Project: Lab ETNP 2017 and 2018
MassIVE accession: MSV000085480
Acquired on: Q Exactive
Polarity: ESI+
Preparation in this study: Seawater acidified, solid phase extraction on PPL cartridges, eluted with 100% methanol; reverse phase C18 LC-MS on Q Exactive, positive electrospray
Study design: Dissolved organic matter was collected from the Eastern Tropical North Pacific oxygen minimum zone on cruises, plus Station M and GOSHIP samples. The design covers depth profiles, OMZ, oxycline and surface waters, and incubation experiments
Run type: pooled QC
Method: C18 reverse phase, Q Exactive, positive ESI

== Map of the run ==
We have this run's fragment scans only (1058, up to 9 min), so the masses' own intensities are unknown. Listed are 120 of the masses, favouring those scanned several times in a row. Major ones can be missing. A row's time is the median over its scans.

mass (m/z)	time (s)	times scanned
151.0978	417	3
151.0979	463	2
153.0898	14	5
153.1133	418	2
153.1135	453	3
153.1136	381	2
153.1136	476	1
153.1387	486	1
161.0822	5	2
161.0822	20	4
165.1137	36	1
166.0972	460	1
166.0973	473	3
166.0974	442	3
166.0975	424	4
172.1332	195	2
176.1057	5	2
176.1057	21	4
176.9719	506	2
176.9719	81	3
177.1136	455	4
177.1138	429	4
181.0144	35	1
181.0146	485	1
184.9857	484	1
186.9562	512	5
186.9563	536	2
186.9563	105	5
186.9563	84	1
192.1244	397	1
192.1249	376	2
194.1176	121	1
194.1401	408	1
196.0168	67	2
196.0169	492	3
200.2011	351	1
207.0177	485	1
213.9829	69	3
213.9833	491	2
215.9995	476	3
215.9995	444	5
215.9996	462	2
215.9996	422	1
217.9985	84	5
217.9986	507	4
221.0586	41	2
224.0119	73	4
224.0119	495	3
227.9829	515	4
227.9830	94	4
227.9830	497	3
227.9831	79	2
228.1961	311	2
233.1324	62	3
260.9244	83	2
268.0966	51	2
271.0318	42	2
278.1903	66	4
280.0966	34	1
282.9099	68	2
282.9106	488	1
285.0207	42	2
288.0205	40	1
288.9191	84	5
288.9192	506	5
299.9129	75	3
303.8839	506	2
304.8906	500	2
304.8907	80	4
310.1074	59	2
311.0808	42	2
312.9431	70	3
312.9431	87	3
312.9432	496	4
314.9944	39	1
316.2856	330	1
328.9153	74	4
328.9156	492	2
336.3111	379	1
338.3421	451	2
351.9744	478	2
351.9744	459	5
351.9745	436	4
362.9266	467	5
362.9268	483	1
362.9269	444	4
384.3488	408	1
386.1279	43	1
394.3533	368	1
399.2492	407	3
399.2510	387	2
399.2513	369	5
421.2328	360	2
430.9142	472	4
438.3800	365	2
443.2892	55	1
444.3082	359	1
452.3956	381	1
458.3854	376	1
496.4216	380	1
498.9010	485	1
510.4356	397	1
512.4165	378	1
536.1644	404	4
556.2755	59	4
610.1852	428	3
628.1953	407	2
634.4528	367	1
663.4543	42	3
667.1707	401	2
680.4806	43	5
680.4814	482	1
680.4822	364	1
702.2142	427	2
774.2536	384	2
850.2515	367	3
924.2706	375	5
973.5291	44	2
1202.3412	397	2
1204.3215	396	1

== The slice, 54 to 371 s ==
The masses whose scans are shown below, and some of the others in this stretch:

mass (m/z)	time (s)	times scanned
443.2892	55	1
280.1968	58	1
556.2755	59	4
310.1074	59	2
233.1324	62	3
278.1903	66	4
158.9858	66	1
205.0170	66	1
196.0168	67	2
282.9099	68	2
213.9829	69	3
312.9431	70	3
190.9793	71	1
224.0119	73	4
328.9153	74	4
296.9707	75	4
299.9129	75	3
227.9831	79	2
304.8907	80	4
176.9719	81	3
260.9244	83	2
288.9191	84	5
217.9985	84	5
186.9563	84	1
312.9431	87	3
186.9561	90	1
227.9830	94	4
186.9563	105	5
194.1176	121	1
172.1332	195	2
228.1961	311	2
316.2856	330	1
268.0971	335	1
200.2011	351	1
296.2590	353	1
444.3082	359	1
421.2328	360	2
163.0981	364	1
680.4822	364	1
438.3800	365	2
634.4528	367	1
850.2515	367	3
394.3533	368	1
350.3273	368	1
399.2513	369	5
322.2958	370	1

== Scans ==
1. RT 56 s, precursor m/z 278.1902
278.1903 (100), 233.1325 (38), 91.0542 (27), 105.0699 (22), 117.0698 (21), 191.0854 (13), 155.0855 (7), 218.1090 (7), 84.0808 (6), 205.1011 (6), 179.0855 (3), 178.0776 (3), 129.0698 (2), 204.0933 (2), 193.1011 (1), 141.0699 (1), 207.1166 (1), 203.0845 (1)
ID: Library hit: Amitriptyline; C20H23N; [M+H]+; CN(C)CCC=C1c2ccccc2CCc2ccccc21. A positional isomer or stereoisomer could give the same spectrum. Class: Benzenoids / Dibenzocycloheptenes.
Peak formulas, by exact mass: 84.0808 C5H10N+; 91.0542 C7H7+ benzyl/tropylium; 105.0699 C8H9+; 117.0698 C9H9+; 129.0698 C10H9+; 141.0699 C11H9+; 155.0855 C12H11+; 179.0855 C14H11+ (loss of C6H13N); 191.0854 C15H11+ (loss of C5H13N); 193.1011 C15H13+ (loss of C5H11N); 205.1011 C16H13+ (loss of C4H11N); 207.1166 C16H15+ (loss of C4H9N); 218.1090 C17H14+•; 233.1325 C18H17+ (loss of C2H7N); 278.1903 C20H24N+ precursor

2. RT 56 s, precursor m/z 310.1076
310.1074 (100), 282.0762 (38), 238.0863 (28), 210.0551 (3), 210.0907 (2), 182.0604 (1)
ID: Best ion formula, uncertain: C18H16NO4+.
Peak formulas, by exact mass: 210.0551 C13H8NO2+; 210.0907 C14H12NO+; 238.0863 C15H12NO2+ (loss of C3H4O2); 282.0762 C16H12NO4+ (loss of C2H4); 310.1074 C18H16NO4+ precursor

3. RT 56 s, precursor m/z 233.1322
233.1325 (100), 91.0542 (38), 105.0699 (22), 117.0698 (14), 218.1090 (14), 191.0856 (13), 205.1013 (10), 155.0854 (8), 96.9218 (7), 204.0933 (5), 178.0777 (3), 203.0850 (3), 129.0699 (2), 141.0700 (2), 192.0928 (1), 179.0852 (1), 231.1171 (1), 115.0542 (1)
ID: Ion formula C18H17+; adduct and structure open.
Peak formulas, by exact mass: 91.0542 C7H7+; 105.0699 C8H9+; 117.0698 C9H9+; 129.0699 C10H9+; 141.0700 C11H9+ (loss of C7H8); 155.0854 C12H11+ (loss of C6H6); 191.0856 C15H11+ (loss of C3H6); 203.0850 C16H11+ (loss of C2H6); 204.0933 C16H12+•; 205.1013 C16H13+ (loss of C2H4); 218.1090 C17H14+•; 233.1325 C18H17+ precursor

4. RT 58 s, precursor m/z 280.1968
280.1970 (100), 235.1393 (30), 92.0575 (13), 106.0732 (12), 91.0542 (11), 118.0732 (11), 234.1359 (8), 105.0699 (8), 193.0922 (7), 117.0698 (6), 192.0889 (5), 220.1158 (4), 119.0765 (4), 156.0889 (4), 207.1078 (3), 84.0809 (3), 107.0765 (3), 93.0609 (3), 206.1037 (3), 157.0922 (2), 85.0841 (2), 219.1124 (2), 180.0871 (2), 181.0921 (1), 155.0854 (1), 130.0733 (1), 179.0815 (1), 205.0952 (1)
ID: Precursor loses C2H7N to 235.1393.

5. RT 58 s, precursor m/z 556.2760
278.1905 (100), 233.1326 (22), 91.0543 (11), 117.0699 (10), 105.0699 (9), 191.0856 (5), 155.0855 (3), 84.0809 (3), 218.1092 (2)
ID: Level 4: C27H42NO11+.
Peak formulas, by exact mass: 91.0543 C7H7+; 105.0699 C8H9+; 117.0699 C9H9+; 191.0856 C15H11+; 233.1326 C18H17+; 278.1905 C20H24N+

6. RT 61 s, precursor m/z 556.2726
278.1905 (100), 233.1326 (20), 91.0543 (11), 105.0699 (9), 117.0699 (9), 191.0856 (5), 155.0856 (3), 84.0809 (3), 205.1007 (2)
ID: Ranked ion formulas (unconfirmed): C25H43NNaO11+ 0.28; C31H42NO6S+ 0.11.

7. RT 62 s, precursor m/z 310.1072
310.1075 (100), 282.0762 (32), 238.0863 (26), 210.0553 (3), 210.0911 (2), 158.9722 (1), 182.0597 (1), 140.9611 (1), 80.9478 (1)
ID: Best ion formula, uncertain: C18H16NO4+.
Peak formulas, by exact mass: 210.0553 C13H8NO2+; 210.0911 C14H12NO+; 238.0863 C15H12NO2+ (loss of C3H4O2); 282.0762 C16H12NO4+ (loss of C2H4); 310.1075 C18H16NO4+ precursor

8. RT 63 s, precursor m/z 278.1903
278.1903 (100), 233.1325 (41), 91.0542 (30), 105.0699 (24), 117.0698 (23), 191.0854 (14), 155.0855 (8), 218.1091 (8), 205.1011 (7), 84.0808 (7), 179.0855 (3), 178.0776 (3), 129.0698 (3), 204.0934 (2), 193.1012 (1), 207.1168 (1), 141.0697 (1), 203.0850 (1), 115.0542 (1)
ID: C20H23N, seen as [M+H]+. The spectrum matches Amitriptyline, CN(C)CCC=C1c2ccccc2CCc2ccccc21 (MSI level 2). Compound class: Dibenzocycloheptenes.
Peak formulas, by exact mass: 84.0808 C5H10N+; 91.0542 C7H7+ benzyl/tropylium; 105.0699 C8H9+; 115.0542 C9H7+; 117.0698 C9H9+; 129.0698 C10H9+; 141.0697 C11H9+; 155.0855 C12H11+; 179.0855 C14H11+ (loss of C6H13N); 191.0854 C15H11+ (loss of C5H13N); 193.1012 C15H13+ (loss of C5H11N); 205.1011 C16H13+ (loss of C4H11N); 207.1168 C16H15+ (loss of C4H9N); 218.1091 C17H14+•; 233.1325 C18H17+ (loss of C2H7N); 278.1903 C20H24N+ precursor

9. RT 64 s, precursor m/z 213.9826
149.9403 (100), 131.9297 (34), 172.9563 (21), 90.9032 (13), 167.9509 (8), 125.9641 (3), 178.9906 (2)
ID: Likely inorganic or metal-containing ion.

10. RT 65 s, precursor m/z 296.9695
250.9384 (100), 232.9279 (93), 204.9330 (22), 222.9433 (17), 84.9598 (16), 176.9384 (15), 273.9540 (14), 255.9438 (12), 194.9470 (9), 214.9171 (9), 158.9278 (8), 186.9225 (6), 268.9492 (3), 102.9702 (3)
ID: Likely inorganic or metal-containing ion.

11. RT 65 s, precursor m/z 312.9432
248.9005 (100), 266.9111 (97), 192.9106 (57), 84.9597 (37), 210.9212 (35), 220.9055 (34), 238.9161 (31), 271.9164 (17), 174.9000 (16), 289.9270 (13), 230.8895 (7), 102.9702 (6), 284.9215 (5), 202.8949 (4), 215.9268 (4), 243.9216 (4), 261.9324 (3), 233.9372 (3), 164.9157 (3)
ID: Likely inorganic or metal-containing ion.

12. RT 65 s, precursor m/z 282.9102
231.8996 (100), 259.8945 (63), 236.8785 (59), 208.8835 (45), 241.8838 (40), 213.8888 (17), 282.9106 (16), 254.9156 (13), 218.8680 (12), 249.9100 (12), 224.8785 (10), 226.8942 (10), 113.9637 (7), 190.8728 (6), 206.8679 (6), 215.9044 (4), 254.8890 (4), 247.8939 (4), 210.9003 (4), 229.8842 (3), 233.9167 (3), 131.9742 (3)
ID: Likely inorganic or metal-containing ion.

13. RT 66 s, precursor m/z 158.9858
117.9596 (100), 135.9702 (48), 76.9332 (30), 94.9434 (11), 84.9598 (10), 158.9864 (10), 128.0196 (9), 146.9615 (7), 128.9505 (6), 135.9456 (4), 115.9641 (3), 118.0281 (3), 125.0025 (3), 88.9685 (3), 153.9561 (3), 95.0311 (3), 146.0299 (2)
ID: Likely inorganic or metal-containing ion.

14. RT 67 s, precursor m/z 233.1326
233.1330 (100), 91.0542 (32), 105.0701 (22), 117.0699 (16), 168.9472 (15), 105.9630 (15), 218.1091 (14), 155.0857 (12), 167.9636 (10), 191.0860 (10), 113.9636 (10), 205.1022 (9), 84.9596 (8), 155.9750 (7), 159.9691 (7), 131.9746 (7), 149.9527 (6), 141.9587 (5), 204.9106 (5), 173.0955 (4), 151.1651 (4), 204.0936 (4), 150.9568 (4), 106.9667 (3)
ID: Ion formula C18H17+; adduct and structure open.
Peak formulas, by exact mass: 91.0542 C7H7+; 105.0701 C8H9+; 117.0699 C9H9+; 155.0857 C12H11+ (loss of C6H6); 191.0860 C15H11+ (loss of C3H6); 204.0936 C16H12+•; 205.1022 C16H13+ (loss of C2H4); 218.1091 C17H14+•; 233.1330 C18H17+ precursor

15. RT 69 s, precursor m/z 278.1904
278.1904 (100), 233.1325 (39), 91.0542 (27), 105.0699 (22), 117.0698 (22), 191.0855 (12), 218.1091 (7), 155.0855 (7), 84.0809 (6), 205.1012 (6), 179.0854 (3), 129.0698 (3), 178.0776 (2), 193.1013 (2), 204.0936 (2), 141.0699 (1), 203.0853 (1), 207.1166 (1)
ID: Putatively Amitriptyline (C20H23N, [M+H]+): CN(C)CCC=C1c2ccccc2CCc2ccccc21. Compound class: Benzenoids > Dibenzocycloheptenes.
Peak formulas, by exact mass: 84.0809 C5H10N+; 91.0542 C7H7+ benzyl/tropylium; 105.0699 C8H9+; 117.0698 C9H9+; 129.0698 C10H9+; 141.0699 C11H9+; 155.0855 C12H11+; 179.0854 C14H11+ (loss of C6H13N); 191.0855 C15H11+ (loss of C5H13N); 193.1013 C15H13+ (loss of C5H11N); 205.1012 C16H13+ (loss of C4H11N); 207.1166 C16H15+ (loss of C4H9N); 218.1091 C17H14+•; 233.1325 C18H17+ (loss of C2H7N); 278.1904 C20H24N+ precursor

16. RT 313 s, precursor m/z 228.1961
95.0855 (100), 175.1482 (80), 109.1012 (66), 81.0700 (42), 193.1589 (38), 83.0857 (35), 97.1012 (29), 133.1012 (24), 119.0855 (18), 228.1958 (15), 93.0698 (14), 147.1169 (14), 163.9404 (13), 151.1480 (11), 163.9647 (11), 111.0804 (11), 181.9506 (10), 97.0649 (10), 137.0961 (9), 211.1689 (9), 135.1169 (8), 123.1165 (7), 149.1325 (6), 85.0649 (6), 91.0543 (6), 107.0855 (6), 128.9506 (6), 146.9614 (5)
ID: Ion formula C13H26NO2+; adduct and structure open. Likely class: Fatty Acyls.
Peak formulas, by exact mass: 81.0700 C6H9+; 83.0857 C6H11+; 85.0649 C5H9O+; 91.0543 C7H7+; 93.0698 C7H9+; 95.0855 C7H11+; 97.0649 C6H9O+; 97.1012 C7H13+; 107.0855 C8H11+; 109.1012 C8H13+; 111.0804 C7H11O+; 119.0855 C9H11+; 123.1165 C9H15+; 133.1012 C10H13+; 135.1169 C10H15+; 147.1169 C11H15+; 149.1325 C11H17+; 151.1480 C11H19+ (loss of C2H7NO2); 175.1482 C13H19+ (loss of 2 H2O + NH3); 193.1589 C13H21O+ (loss of H2O + NH3); 211.1689 C13H23O2+ (loss of NH3); 228.1958 C13H26NO2+ precursor

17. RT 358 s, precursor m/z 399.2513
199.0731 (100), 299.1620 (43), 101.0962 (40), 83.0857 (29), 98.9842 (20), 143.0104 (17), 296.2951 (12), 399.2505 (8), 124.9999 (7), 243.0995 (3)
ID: C18H39O7P, seen as [M+H]+. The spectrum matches Tri(butoxyethyl)phosphate, CCCCOCCOP(=O)(OCCOCCCC)OCCOCCCC (MSI level 2). Class: Organic acids and derivatives > Organic phosphoric acids and derivatives.
Peak formulas, by exact mass: 83.0857 C6H11+; 98.9842 H4O4P+; 101.0962 C6H13O+; 124.9999 C2H6O4P+; 143.0104 C2H8O5P+; 199.0731 C6H16O5P+; 243.0995 C8H20O6P+; 299.1620 C12H28O6P+; 399.2505 C18H40O7P+ precursor

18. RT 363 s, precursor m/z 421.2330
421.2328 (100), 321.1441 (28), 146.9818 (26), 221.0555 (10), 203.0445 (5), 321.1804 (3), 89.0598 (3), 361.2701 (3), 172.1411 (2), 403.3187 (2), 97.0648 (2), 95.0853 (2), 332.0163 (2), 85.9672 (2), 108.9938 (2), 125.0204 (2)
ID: Ion C18H39NaO7P+, likely [M+Na]+ of C18H39O7P; structure open. Likely class: Organic phosphoric acids and derivatives.
Ranked candidates for C18H39O7P [M+Na]+: Tri(butoxyethyl)phosphate, CCCCOCCOP(=O)(OCCOCCCC)OCCOCCCC 0.17; not listed 0.83
Peak formulas, by exact mass: 89.0598 C4H9O2+; 95.0853 C7H11+; 97.0648 C6H9O+; 146.9818 C2H5NaO4P+; 203.0445 C6H13NaO4P+; 221.0555 C6H15NaO5P+; 321.1441 C12H27NaO6P+; 321.1804 C13H31NaO5P+; 421.2328 C18H39NaO7P+ precursor

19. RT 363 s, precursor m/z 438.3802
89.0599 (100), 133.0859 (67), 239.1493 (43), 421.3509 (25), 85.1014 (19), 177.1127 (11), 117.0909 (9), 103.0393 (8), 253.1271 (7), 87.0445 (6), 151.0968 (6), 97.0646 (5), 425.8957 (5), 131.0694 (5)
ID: Ion C23H52NO6+, likely [M+NH4]+ of C23H48O6; structure open.
Peak formulas, by exact mass: 85.1014 C6H13+; 87.0445 C4H7O2+; 97.0646 C6H9O+; 103.0393 C4H7O3+; 117.0909 C6H13O2+; 131.0694 C6H11O3+; 151.0968 C6H15O4+; 239.1493 C10H23O6+

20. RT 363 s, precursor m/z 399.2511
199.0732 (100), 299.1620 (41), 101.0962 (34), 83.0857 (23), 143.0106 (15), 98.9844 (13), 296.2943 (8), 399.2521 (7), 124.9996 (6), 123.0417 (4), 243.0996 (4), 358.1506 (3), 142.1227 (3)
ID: [M+H]+, C18H39O7P, CCCCOCCOP(=O)(OCCOCCCC)OCCOCCCC, Tri(butoxyethyl)phosphate [level 2].
Peak formulas, by exact mass: 83.0857 C6H11+; 98.9844 H4O4P+; 101.0962 C6H13O+; 124.9996 C2H6O4P+; 143.0106 C2H8O5P+; 199.0732 C6H16O5P+; 243.0996 C8H20O6P+; 299.1620 C12H28O6P+; 399.2521 C18H40O7P+ precursor

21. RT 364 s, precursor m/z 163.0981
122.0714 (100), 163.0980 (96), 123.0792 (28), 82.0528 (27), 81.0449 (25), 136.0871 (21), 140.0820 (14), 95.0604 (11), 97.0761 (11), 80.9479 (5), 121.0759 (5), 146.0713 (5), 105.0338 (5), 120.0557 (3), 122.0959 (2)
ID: Ion formula C8H11N4+; adduct and structure open.
Peak formulas, by exact mass: 81.0449 C4H5N2+ (loss of C4H6N2); 95.0604 C5H7N2+ (loss of C3H4N2); 97.0761 C5H9N2+ (loss of C3H2N2); 121.0759 C7H9N2+ (loss of CH2N2); 122.0714 C6H8N3+ (loss of C2H3N); 123.0792 C6H9N3+•; 136.0871 C7H10N3+ (loss of HCN); 146.0713 C8H8N3+ (loss of NH3); 163.0980 C8H11N4+ precursor

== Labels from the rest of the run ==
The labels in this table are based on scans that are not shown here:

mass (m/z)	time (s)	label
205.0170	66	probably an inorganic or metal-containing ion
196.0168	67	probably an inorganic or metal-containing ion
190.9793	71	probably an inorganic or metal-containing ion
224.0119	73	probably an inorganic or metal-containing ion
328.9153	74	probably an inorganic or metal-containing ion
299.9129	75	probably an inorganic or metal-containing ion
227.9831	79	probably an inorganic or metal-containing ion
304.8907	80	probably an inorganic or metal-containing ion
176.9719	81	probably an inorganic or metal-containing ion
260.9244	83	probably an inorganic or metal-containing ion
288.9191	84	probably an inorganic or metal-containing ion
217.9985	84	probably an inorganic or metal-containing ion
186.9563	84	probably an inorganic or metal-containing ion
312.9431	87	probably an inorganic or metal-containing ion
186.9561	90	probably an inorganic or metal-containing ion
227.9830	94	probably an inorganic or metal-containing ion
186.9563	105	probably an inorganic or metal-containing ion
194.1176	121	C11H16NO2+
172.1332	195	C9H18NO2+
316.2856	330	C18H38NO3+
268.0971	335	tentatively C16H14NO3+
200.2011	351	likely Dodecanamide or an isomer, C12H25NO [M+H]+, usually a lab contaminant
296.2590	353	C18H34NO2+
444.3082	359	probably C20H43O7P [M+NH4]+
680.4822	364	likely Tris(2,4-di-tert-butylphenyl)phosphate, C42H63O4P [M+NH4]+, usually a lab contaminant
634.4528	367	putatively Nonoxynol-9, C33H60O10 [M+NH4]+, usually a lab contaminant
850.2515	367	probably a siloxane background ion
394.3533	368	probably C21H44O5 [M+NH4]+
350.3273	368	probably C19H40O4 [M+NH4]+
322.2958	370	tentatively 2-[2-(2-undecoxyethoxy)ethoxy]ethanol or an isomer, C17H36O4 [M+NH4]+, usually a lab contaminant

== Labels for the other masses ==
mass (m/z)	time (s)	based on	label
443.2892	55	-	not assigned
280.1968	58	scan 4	not assigned
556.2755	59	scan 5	C27H42NO11+
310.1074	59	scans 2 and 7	tentatively C18H16NO4+
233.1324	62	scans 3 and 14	C18H17+
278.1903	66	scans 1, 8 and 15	putatively Amitriptyline, C20H23N [M+H]+
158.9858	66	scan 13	probably an inorganic or metal-containing ion
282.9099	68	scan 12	probably an inorganic or metal-containing ion
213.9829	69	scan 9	probably an inorganic or metal-containing ion
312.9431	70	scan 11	probably an inorganic or metal-containing ion
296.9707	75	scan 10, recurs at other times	probably an inorganic or metal-containing ion (perhaps background, or a peak's tail)
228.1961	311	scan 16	C13H26NO2+
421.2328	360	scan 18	probably C18H39O7P [M+Na]+
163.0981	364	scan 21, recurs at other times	C8H11N4+ (perhaps background, or a peak's tail)
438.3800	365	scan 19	probably C23H48O6 [M+NH4]+
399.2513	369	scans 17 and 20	putatively Tri(butoxyethyl)phosphate, C18H39O7P [M+H]+, usually a lab contaminant